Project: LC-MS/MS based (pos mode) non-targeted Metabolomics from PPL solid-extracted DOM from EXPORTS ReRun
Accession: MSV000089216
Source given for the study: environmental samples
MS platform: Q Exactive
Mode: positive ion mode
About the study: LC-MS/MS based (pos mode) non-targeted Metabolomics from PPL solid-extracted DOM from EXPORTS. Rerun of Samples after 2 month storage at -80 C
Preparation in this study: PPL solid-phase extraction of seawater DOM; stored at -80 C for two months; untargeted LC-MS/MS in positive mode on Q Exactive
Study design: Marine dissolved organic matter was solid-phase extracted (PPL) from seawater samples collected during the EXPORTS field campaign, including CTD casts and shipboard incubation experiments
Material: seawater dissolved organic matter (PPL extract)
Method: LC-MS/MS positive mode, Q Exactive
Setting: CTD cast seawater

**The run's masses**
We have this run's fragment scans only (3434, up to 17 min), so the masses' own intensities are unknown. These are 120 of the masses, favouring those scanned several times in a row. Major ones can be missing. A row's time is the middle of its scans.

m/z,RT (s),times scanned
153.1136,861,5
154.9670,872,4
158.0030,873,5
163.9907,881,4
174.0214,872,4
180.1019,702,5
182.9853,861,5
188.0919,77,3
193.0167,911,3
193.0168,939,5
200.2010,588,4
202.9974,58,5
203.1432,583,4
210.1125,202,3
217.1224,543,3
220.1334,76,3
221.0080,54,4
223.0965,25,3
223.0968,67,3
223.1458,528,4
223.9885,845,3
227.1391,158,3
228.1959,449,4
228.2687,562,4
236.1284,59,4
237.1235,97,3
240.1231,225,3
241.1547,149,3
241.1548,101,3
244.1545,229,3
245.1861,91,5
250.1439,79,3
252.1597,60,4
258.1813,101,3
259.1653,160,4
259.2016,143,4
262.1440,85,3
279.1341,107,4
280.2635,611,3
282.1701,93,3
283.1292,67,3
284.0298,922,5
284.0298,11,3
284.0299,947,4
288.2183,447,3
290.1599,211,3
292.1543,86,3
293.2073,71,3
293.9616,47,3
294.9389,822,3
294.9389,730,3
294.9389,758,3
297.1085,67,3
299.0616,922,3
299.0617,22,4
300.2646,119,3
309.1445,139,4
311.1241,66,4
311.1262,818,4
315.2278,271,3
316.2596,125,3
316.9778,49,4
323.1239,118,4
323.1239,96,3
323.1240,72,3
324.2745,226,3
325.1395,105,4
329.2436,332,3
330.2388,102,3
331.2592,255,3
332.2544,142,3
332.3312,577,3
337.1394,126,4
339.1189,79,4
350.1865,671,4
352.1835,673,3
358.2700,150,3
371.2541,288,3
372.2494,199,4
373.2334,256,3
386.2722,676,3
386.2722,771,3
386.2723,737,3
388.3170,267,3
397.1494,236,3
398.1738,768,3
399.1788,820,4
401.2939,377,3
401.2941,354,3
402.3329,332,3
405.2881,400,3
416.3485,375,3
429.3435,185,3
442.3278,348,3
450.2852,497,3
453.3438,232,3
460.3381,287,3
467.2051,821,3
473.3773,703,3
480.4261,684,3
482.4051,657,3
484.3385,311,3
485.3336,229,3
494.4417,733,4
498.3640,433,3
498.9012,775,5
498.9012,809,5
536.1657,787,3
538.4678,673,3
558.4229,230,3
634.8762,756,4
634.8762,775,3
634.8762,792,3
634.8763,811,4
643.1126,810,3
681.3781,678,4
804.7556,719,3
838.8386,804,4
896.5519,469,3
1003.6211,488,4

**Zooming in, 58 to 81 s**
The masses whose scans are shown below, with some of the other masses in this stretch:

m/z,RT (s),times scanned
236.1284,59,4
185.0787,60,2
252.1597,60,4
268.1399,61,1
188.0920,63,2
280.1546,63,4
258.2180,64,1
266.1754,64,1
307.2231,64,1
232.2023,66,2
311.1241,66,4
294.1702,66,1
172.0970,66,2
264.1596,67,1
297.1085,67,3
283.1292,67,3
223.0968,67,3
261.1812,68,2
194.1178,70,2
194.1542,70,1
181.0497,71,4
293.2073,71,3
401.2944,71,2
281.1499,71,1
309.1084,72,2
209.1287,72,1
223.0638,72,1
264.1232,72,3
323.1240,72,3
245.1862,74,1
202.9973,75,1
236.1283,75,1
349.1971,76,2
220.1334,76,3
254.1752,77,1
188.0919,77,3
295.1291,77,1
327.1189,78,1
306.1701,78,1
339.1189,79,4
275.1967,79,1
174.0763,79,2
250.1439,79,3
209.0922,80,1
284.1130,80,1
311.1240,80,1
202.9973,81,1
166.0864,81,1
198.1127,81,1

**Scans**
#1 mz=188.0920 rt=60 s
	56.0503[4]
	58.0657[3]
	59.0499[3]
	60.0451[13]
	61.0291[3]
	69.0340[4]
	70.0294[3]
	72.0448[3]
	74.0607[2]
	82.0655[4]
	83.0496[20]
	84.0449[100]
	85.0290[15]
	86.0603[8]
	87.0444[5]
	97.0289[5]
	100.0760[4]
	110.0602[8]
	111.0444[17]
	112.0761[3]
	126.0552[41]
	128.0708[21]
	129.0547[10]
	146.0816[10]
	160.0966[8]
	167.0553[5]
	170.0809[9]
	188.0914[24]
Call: Composition C8H14NO4+; not identified further. (p = 1.00). Likely class: Organooxygen compounds.
Assigned peaks:
  188.0914 precursor
  170.0809 C8H12NO3+ (loss of H2O)
  160.0966 C7H14NO3+ (loss of CO)
  146.0816 C6H12NO3+ (loss of C2H2O)
  129.0547 C6H9O3+ (loss of C2H5NO)
  128.0708 C6H10NO2+ (loss of C2H4O2)
  126.0552 C6H8NO2+ (loss of C2H6O2)
  111.0444 C6H7O2+ (loss of C2H7NO2)
  110.0602 C6H8NO+ (loss of C2H6O3)
  97.0289 C5H5O2+ (loss of C3H9NO2)
  87.0444 C4H7O2+ (loss of C4H7NO2)
  86.0603 C4H8NO+ (loss of C4H6O3)
  85.0290 C4H5O2+ (loss of C4H9NO2)
  84.0449 C4H6NO+ (loss of C4H8O3)
  83.0496 C5H7O+ (loss of C3H7NO3)
  60.0451 C2H6NO+ (loss of C6H8O3)

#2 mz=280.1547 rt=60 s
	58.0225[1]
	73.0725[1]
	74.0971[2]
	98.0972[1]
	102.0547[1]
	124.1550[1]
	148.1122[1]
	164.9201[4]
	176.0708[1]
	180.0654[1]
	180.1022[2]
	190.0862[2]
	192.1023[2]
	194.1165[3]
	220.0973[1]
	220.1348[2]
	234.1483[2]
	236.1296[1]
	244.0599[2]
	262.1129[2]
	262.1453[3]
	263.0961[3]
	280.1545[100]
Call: Best ion formula, uncertain: C15H22NO4+. (p = 0.72).
Assigned peaks:
  280.1545 precursor
  262.1453 C15H20NO3+ (loss of H2O)
  236.1296 C13H18NO3+ (loss of C2H4O)
  220.1348 C13H18NO2+ (loss of C2H4O2)
  220.0973 C12H14NO3+ (loss of C3H8O)
  192.1023 C11H14NO2+ (loss of C4H8O2)
  190.0862 C11H12NO2+ (loss of C4H10O2)
  180.1022 C10H14NO2+ (loss of C5H8O2)
  180.0654 C9H10NO3+ (loss of C6H12O)
  176.0708 C10H10NO2+ (loss of C5H12O2)
  148.1122 C10H14N+ (loss of C5H8O4)
  102.0547 C4H8NO2+ (loss of C11H14O2)
  98.0972 C6H12N+ (loss of C9H10O4)
  74.0971 C4H12N+

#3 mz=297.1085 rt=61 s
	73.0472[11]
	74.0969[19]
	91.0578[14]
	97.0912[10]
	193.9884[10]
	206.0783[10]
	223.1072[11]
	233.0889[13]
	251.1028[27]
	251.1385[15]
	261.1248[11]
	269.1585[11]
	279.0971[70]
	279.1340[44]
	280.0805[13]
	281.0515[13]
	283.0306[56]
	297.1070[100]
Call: Composition C13H17N2O6+; not identified further. This scan alone may not settle the call.

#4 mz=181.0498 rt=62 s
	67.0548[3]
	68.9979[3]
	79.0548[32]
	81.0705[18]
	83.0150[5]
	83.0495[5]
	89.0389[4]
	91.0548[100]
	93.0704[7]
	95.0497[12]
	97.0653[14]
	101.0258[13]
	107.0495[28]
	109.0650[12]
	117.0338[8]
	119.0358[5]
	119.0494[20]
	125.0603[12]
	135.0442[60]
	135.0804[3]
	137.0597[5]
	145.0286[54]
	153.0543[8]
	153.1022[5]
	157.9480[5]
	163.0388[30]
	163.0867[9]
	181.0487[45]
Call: Composition C9H9O4+; not identified further. (p = 1.00).
Assigned peaks:
  181.0487 precursor
  163.0388 C9H7O3+ (loss of H2O)
  153.0543 C8H9O3+ (loss of CO)
  145.0286 C9H5O2+ (loss of 2 H2O)
  137.0597 C8H9O2+ (loss of CO2)
  135.0442 C8H7O2+ (loss of CH2O2)
  125.0603 C7H9O2+ (loss of C2O2)
  119.0494 C8H7O+ (loss of CH2O3)
  117.0338 C8H5O+ (loss of CH2O2 + H2O)
  109.0650 C7H9O+ (loss of C2O3)
  107.0495 C7H7O+ (loss of C2H2O3)
  97.0653 C6H9O+ (loss of C3O3)
  95.0497 C6H7O+ (loss of C3H2O3)
  93.0704 C7H9+ (loss of C2O4)
  91.0548 C7H7+ (loss of C2H2O4)
  83.0495 C5H7O+ (loss of C4H2O3)
  81.0705 C6H9+ (loss of C3O4)
  79.0548 C6H7+ (loss of C3H2O4)

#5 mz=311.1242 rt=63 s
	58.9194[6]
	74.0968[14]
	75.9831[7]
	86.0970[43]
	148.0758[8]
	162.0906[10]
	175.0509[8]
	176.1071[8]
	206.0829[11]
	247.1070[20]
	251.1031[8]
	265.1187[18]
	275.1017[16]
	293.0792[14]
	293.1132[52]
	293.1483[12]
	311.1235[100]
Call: Composition C14H19N2O6+; not identified further. This scan alone may not settle the call. (p = 0.93).
Assigned peaks:
  311.1235 precursor
  293.1132 C14H17N2O5+ (loss of H2O)
  265.1187 C13H17N2O4+ (loss of CH2O2)
  251.1031 C12H15N2O4+ (loss of C2H4O2)
  176.1071 C11H14NO+ (loss of C3H5NO5)
  175.0509 C9H7N2O2+ (loss of C5H12O4)
  148.0758 C9H10NO+ (loss of C5H9NO5)
  86.0970 C5H12N+
  74.0968 C4H12N+

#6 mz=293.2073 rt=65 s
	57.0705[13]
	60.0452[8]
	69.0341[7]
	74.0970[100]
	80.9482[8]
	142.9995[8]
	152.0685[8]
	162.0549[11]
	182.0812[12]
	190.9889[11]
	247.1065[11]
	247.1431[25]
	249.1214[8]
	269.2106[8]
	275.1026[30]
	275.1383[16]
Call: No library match. No formula scored well. Fragments with one fitting formula: 74.0970 C4H12N+, 69.0341 C4H5O+, 57.0705 C4H9+.

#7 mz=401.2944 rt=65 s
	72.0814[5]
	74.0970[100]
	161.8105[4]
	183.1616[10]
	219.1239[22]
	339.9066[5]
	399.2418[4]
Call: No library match. Tentative formulas, best first: C28H37N2+, score 0.09. Fragments with one fitting formula: 74.0970 C4H12N+.

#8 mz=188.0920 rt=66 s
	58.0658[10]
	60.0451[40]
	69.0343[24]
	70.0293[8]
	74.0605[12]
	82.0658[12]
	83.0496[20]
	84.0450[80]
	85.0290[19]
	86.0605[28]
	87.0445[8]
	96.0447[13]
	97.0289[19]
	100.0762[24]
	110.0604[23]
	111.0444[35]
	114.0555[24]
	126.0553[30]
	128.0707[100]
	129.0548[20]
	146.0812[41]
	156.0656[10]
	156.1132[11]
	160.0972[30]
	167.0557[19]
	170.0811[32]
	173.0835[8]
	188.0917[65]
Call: Composition C8H14NO4+; not identified further. (p = 1.00). Likely class: Organooxygen compounds.
Assigned peaks:
  188.0917 precursor
  170.0811 C8H12NO3+ (loss of H2O)
  160.0972 C7H14NO3+ (loss of CO)
  156.0656 C7H10NO3+ (loss of CH4O)
  146.0812 C6H12NO3+ (loss of C2H2O)
  129.0548 C6H9O3+ (loss of C2H5NO)
  128.0707 C6H10NO2+ (loss of C2H4O2)
  126.0553 C6H8NO2+ (loss of C2H6O2)
  114.0555 C5H8NO2+ (loss of C3H6O2)
  111.0444 C6H7O2+ (loss of C2H7NO2)
  110.0604 C6H8NO+ (loss of C2H6O3)
  100.0762 C5H10NO+ (loss of C3H4O3)
  97.0289 C5H5O2+ (loss of C3H9NO2)
  96.0447 C5H6NO+ (loss of C3H8O3)
  87.0445 C4H7O2+ (loss of C4H7NO2)
  86.0605 C4H8NO+ (loss of C4H6O3)
  85.0290 C4H5O2+ (loss of C4H9NO2)
  84.0450 C4H6NO+ (loss of C4H8O3)
  83.0496 C5H7O+ (loss of C3H7NO3)
  82.0658 C5H8N+ (loss of C3H6O4)
  74.0605 C3H8NO+ (loss of C5H6O3)
  70.0293 C3H4NO+ (loss of C5H10O3)
  69.0343 C4H5O+ (loss of C4H9NO3)
  60.0451 C2H6NO+ (loss of C6H8O3)
  58.0658 C3H8N+ (loss of C5H6O4)

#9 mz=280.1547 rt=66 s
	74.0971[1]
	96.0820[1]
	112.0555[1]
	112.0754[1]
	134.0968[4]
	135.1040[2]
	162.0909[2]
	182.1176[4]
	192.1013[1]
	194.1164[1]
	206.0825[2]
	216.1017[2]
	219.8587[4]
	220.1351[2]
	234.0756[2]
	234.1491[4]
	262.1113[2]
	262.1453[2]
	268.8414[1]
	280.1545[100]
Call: Best ion formula, uncertain: C15H22NO4+. (p = 0.75).
Assigned peaks:
  280.1545 precursor
  262.1453 C15H20NO3+ (loss of H2O)
  234.1491 C14H20NO2+ (loss of CH2O2)
  216.1017 C13H14NO2+
  206.0825 C11H12NO3+ (loss of C4H10O)
  182.1176 C10H16NO2+ (loss of C5H6O2)
  162.0909 C10H12NO+ (loss of C5H10O3)
  135.1040 C9H13N+•
  134.0968 C9H12N+ (loss of C6H10O4)
  112.0754 C6H10NO+ (loss of C9H12O3)
  96.0820 C6H10N+ (loss of C9H12O4)
  74.0971 C4H12N+

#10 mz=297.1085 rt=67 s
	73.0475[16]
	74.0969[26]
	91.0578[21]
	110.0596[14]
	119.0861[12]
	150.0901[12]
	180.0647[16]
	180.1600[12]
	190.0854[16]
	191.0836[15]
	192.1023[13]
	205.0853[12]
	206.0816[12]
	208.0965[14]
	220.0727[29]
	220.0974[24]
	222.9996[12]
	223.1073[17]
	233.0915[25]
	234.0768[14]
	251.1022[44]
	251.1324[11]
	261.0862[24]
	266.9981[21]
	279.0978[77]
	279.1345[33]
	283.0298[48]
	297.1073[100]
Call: Likely formula C13H16N2O6 ([M+H]+, ion C13H17N2O6+).

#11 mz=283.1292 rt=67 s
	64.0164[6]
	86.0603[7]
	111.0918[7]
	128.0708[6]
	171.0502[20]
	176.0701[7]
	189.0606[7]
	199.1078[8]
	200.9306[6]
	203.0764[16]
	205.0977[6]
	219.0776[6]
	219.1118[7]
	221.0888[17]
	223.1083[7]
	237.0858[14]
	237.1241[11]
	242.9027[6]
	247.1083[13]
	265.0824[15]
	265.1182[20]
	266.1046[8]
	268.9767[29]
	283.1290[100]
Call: Best ion formula, uncertain: C13H19N2O5+. This scan alone may not settle the call.

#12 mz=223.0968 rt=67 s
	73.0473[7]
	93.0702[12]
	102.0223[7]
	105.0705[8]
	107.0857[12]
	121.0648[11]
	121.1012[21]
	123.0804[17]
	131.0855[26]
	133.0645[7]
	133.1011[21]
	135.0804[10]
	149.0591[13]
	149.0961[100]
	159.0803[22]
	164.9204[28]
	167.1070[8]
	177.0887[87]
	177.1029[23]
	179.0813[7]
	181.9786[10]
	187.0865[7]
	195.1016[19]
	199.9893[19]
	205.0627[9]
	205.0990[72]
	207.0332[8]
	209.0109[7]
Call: Likely formula C12H14O4 ([M+H]+, ion C12H15O4+). (p = 0.89).
Assigned peaks:
  195.1016 C11H15O3+ (loss of CO)
  167.1070 C10H15O2+ (loss of C2O2)
  159.0803 C11H11O+ (loss of CH2O2 + H2O)
  149.0961 C10H13O+ (loss of C2H2O3)
  135.0804 C9H11O+ (loss of C3H4O3)
  133.1011 C10H13+ (loss of C2H2O4)
  133.0645 C9H9O+ (loss of C3H6O3)
  131.0855 C10H11+ (loss of C2H4O4)
  123.0804 C8H11O+ (loss of C4H4O3)
  121.1012 C9H13+ (loss of C3H2O4)
  121.0648 C8H9O+ (loss of C4H6O3)
  107.0857 C8H11+ (loss of C4H4O4)
  105.0705 C8H9+ (loss of C4H6O4)
  93.0702 C7H9+ (loss of C5H6O4)

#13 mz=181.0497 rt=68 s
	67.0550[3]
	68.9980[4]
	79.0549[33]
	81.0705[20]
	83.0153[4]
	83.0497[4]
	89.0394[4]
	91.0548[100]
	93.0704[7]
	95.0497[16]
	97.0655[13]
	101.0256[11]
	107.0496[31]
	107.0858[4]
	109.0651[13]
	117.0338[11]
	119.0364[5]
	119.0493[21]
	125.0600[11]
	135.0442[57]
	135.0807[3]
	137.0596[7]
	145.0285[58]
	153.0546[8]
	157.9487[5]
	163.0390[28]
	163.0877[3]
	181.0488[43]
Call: Composition C9H9O4+; not identified further. (p = 1.00).
Assigned peaks:
  181.0488 precursor
  163.0390 C9H7O3+ (loss of H2O)
  153.0546 C8H9O3+ (loss of CO)
  145.0285 C9H5O2+ (loss of 2 H2O)
  137.0596 C8H9O2+ (loss of CO2)
  135.0442 C8H7O2+ (loss of CH2O2)
  125.0600 C7H9O2+ (loss of C2O2)
  119.0493 C8H7O+ (loss of CH2O3)
  117.0338 C8H5O+ (loss of CH2O2 + H2O)
  109.0651 C7H9O+ (loss of C2O3)
  107.0496 C7H7O+ (loss of C2H2O3)
  97.0655 C6H9O+ (loss of C3O3)
  95.0497 C6H7O+ (loss of C3H2O3)
  93.0704 C7H9+ (loss of C2O4)
  91.0548 C7H7+ (loss of C2H2O4)
  89.0394 C7H5+ (loss of C2H4O4)
  83.0497 C5H7O+ (loss of C4H2O3)
  81.0705 C6H9+ (loss of C3O4)
  79.0549 C6H7+ (loss of C3H2O4)

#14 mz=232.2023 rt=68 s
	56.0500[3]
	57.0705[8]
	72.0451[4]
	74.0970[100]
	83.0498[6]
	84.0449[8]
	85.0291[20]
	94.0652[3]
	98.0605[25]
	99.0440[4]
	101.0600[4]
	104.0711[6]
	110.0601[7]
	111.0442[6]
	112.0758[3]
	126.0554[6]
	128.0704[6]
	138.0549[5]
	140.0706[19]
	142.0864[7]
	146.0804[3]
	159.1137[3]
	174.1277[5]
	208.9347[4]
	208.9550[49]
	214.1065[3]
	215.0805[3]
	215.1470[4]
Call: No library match. No formula scored well. Fragments with one fitting formula: 104.0711 C4H10NO2+, 74.0970 C4H12N+, 57.0705 C4H9+.

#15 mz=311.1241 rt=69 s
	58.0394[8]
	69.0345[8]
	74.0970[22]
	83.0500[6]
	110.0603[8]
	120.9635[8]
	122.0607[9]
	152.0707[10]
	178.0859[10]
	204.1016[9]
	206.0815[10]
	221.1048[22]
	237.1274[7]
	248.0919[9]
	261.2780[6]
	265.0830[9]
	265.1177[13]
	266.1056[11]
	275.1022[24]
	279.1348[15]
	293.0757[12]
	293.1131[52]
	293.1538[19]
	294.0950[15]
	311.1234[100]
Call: Composition C14H19N2O6+; not identified further. (p = 0.97).
Assigned peaks:
  311.1234 precursor
  293.1131 C14H17N2O5+ (loss of H2O)
  265.0830 C12H13N2O5+ (loss of C2H6O)
  248.0919 C13H14NO4+ (loss of CH5NO2)
  221.1048 C12H15NO3+•
  206.0815 C11H12NO3+ (loss of C3H7NO3)
  204.1016 C12H14NO2+ (loss of C2H5NO4)
  178.0859 C10H12NO2+ (loss of C4H7NO4)
  152.0707 C8H10NO2+ (loss of C6H9NO4)
  122.0607 C7H8NO+ (loss of C7H11NO5)
  110.0603 C6H8NO+
  83.0500 C5H7O+
  74.0970 C4H12N+
  69.0345 C4H5O+
Candidates for C14H18N2O6 [M+H]+, with the chance of each:
  NC(=O)CCC(NC(Cc1ccc(O)cc1)C(=O)O)C(=O)O: 0.44
  O=C(O)CCCCN=CC=C1C=C(C(=O)O)NC(C(=O)O)C1: 0.15
  O=C(O)CCCNC1=CC(=O)C(NCCCC(=O)O)=CC1=O: 0.06
  Valine-betaxanthin, CC(C)C(N=CC=C1C=C(C(=O)O)NC(C(=O)O)C1)C(=O)O: 0.05
  not listed: 0.30

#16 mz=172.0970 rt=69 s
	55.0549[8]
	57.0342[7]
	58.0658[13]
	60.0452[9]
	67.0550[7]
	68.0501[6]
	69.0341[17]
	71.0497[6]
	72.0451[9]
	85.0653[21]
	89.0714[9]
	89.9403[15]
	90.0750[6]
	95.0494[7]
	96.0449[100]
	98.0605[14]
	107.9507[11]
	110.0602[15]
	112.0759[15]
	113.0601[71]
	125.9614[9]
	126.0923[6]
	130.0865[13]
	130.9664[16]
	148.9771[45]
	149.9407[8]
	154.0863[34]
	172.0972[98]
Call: Composition C8H14NO3+; not identified further. (p = 0.99).
Assigned peaks:
  172.0972 precursor
  154.0863 C8H12NO2+ (loss of H2O)
  130.0865 C6H12NO2+ (loss of C2H2O)
  126.0923 C7H12NO+ (loss of CH2O2)
  113.0601 C6H9O2+ (loss of C2H5NO)
  112.0759 C6H10NO+ (loss of C2H4O2)
  110.0602 C6H8NO+ (loss of C2H6O2)
  98.0605 C5H8NO+ (loss of C3H6O2)
  96.0449 C5H6NO+ (loss of C3H8O2)
  95.0494 C6H7O+ (loss of C2H7NO2)
  85.0653 C5H9O+ (loss of C3H5NO2)
  72.0451 C3H6NO+ (loss of C5H8O2)
  71.0497 C4H7O+ (loss of C4H7NO2)
  69.0341 C4H5O+ (loss of C4H9NO2)
  68.0501 C4H6N+ (loss of C4H8O3)
  67.0550 C5H7+ (loss of C3H7NO3)
  60.0452 C2H6NO+ (loss of C6H8O2)
  58.0658 C3H8N+ (loss of C5H6O3)
  57.0342 C3H5O+ (loss of C5H9NO2)
  55.0549 C4H7+ (loss of C4H7NO3)

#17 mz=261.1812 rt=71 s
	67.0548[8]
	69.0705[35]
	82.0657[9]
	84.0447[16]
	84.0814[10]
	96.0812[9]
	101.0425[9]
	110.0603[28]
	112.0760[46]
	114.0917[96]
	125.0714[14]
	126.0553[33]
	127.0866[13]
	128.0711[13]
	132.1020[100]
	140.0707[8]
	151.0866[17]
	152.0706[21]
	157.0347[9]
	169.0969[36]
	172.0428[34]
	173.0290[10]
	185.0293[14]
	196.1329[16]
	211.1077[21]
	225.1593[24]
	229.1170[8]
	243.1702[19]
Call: Likely formula C12H24N2O4 ([M+H]+, ion C12H25N2O4+). (p = 0.95).
Assigned peaks:
  243.1702 C12H23N2O3+ (loss of H2O)
  196.1329 C11H18NO2+
  140.0707 C7H10NO2+
  132.1020 C6H14NO2+ (loss of C6H11NO2)
  128.0711 C6H10NO2+ (loss of C6H15NO2)
  127.0866 C6H11N2O+ (loss of C6H14O3)
  126.0553 C6H8NO2+
  125.0714 C6H9N2O+
  114.0917 C6H12NO+ (loss of C6H13NO3)
  112.0760 C6H10NO+ (loss of C6H15NO3)
  110.0603 C6H8NO+
  96.0812 C6H10N+ (loss of C6H15NO4)
  84.0814 C5H10N+ (loss of C7H15NO4)
  84.0447 C4H6NO+ (loss of C8H19NO3)
  82.0657 C5H8N+ (loss of C7H17NO4)
  69.0705 C5H9+ (loss of C7H16N2O4)
  67.0548 C5H7+ (loss of C7H18N2O4)

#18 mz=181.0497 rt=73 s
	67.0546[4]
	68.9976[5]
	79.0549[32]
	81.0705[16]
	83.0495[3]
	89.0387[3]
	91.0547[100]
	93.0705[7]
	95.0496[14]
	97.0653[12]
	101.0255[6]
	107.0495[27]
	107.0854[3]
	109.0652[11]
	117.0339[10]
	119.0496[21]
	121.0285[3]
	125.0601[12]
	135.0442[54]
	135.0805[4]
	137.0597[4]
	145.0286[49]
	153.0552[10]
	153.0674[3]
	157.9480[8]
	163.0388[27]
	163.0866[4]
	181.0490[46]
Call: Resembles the [M+H]+ spectrum of Cantharidin (CC12C(=O)OC(=O)C1(C)C1CCC2O1, m/z 197.0808); the precursor differs by -CH4. Formula C9H8O4, [M+H]+. The formula is firmer than the structure.
Assigned peaks:
  181.0490 precursor
  163.0388 C9H7O3+ (loss of H2O)
  153.0552 C8H9O3+ (loss of CO)
  137.0597 C8H9O2+ (loss of CO2)
  135.0442 C8H7O2+ (loss of CH2O2)
  125.0601 C7H9O2+ (loss of C2O2)
  121.0285 C7H5O2+ (loss of C2H4O2)
  117.0339 C8H5O+ (loss of CH2O2 + H2O)
  109.0652 C7H9O+ (loss of C2O3)
  107.0495 C7H7O+ (loss of C2H2O3)
  95.0496 C6H7O+ (loss of C3H2O3)
  93.0705 C7H9+ (loss of C2O4)
  91.0547 C7H7+ (loss of C2H2O4)
  89.0387 C7H5+ (loss of C2H4O4)
  83.0495 C5H7O+ (loss of C4H2O3)
  81.0705 C6H9+ (loss of C3O4)
  79.0549 C6H7+ (loss of C3H2O4)
  68.9976 C3HO2+ (loss of C6H8O2)
  67.0546 C5H7+ (loss of C4H2O4)

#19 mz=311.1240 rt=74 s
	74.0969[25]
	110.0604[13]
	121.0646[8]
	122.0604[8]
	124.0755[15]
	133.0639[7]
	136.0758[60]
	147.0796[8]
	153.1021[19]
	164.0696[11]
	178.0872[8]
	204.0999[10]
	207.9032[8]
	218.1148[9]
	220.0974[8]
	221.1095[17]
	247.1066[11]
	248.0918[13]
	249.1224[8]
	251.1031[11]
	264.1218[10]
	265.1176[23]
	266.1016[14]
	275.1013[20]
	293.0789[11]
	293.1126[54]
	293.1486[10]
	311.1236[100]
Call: Likely formula C14H18N2O6 ([M+H]+, ion C14H19N2O6+).

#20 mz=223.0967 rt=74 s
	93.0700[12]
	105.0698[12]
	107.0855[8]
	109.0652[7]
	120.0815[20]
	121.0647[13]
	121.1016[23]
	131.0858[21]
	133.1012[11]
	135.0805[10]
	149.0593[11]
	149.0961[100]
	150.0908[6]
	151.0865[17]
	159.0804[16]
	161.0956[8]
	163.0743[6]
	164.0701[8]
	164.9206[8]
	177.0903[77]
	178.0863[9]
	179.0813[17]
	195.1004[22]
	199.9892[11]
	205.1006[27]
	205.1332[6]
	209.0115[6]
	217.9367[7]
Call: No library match. No formula scored well. Mass differences fit CH2O2 + H2O to 159.0804, C2H2O3 to 149.0961. Fragments with one fitting formula: 159.0804 C11H11O+, 151.0865 C8H11N2O+, 149.0961 C10H13O+, 135.0805 C9H11O+, 133.1012 C10H13+, 131.0858 C10H11+, 121.1016 C9H13+, 121.0647 C8H9O+, 120.0815 C8H10N+, 109.0652 C7H9O+, 107.0855 C8H11+, 105.0698 C8H9+, 93.0700 C7H9+.

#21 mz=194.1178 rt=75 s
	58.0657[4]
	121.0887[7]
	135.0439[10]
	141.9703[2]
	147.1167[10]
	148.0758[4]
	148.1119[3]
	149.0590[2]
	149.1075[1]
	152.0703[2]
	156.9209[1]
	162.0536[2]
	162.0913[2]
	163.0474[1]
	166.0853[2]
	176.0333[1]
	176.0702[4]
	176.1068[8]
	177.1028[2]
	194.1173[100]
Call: Composition C11H16NO2+; not identified further. (p = 1.00).
Assigned peaks:
  194.1173 precursor
  176.1068 C11H14NO+ (loss of H2O)
  162.0913 C10H12NO+ (loss of CH4O)
  152.0703 C8H10NO2+ (loss of C3H6)
  148.1119 C10H14N+ (loss of CH2O2)
  148.0758 C9H10NO+ (loss of C2H6O)
  135.0439 C8H7O2+ (loss of C3H9N)
  121.0887 C8H11N+•
  58.0657 C3H8N+ (loss of C8H8O2)

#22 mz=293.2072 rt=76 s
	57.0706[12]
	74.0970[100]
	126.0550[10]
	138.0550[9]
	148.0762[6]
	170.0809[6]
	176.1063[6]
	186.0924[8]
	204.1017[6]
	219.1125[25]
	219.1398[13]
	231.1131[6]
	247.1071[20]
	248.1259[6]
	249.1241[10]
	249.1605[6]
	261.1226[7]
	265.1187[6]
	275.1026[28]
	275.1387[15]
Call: Composition C13H29N2O5+; not identified further. This ion alone may not settle the call. (p = 0.93).
Assigned peaks:
  148.0762 C9H10NO+
  138.0550 C7H8NO2+
  126.0550 C6H8NO2+
  74.0970 C4H12N+
  57.0706 C4H9+

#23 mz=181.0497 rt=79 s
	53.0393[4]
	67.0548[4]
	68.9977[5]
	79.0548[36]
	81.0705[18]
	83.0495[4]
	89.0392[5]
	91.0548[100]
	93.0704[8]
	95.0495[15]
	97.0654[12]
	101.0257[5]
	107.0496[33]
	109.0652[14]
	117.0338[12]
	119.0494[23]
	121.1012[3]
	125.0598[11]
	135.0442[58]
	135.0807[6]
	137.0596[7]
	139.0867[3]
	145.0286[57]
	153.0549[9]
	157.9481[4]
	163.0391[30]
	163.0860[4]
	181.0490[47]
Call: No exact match. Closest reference: Cantharidin, CC12C(=O)OC(=O)C1(C)C1CCC2O1 ([M+H]+ 197.0808), shifted by -16.0313 (-CH4). Ion C9H9O4+, neutral C9H8O4. The formula is firmer than the structure.
Assigned peaks:
  181.0490 precursor
  163.0391 C9H7O3+ (loss of H2O)
  153.0549 C8H9O3+ (loss of CO)
  137.0596 C8H9O2+ (loss of CO2)
  135.0442 C8H7O2+ (loss of CH2O2)
  125.0598 C7H9O2+ (loss of C2O2)
  117.0338 C8H5O+ (loss of CH2O2 + H2O)
  109.0652 C7H9O+ (loss of C2O3)
  107.0496 C7H7O+ (loss of C2H2O3)
  95.0495 C6H7O+ (loss of C3H2O3)
  93.0704 C7H9+ (loss of C2O4)
  91.0548 C7H7+ (loss of C2H2O4)
  89.0392 C7H5+ (loss of C2H4O4)
  83.0495 C5H7O+ (loss of C4H2O3)
  81.0705 C6H9+ (loss of C3O4)
  79.0548 C6H7+ (loss of C3H2O4)
  68.9977 C3HO2+ (loss of C6H8O2)
  67.0548 C5H7+ (loss of C4H2O4)

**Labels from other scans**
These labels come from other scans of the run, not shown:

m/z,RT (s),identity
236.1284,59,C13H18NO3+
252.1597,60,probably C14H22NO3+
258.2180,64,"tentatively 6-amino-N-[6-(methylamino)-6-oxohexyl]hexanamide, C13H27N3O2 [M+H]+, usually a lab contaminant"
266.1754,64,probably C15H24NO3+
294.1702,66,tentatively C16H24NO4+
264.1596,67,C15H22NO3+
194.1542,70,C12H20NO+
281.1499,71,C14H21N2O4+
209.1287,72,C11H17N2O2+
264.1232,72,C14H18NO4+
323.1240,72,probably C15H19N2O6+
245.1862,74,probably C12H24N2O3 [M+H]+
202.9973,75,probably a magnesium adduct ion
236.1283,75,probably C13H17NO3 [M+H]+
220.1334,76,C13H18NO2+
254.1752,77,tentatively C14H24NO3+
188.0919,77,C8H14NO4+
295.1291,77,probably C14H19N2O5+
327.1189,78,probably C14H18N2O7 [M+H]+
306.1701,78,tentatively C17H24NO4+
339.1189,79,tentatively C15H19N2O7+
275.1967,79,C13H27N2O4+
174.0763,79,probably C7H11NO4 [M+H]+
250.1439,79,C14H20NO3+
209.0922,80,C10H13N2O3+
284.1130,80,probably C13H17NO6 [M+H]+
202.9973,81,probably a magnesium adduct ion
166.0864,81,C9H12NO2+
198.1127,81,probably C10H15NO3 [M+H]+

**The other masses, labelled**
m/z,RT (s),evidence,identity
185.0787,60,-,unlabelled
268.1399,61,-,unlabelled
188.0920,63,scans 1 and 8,C8H14NO4+
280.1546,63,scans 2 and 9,tentatively C15H22NO4+
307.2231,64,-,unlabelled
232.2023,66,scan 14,unlabelled
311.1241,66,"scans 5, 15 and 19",probably C14H18N2O6 [M+H]+
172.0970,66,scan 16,C8H14NO3+
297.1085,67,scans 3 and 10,probably C13H16N2O6 [M+H]+
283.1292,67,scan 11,tentatively C13H19N2O5+
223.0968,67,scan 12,probably C12H14O4 [M+H]+
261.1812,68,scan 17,probably C12H24N2O4 [M+H]+
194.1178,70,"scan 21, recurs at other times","C11H16NO2+ (perhaps background, or a peak's tail)"
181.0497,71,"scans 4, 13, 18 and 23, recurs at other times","probably C9H8O4 [M+H]+ (perhaps background, or a peak's tail)"
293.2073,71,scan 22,probably C13H29N2O5+
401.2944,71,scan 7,unlabelled
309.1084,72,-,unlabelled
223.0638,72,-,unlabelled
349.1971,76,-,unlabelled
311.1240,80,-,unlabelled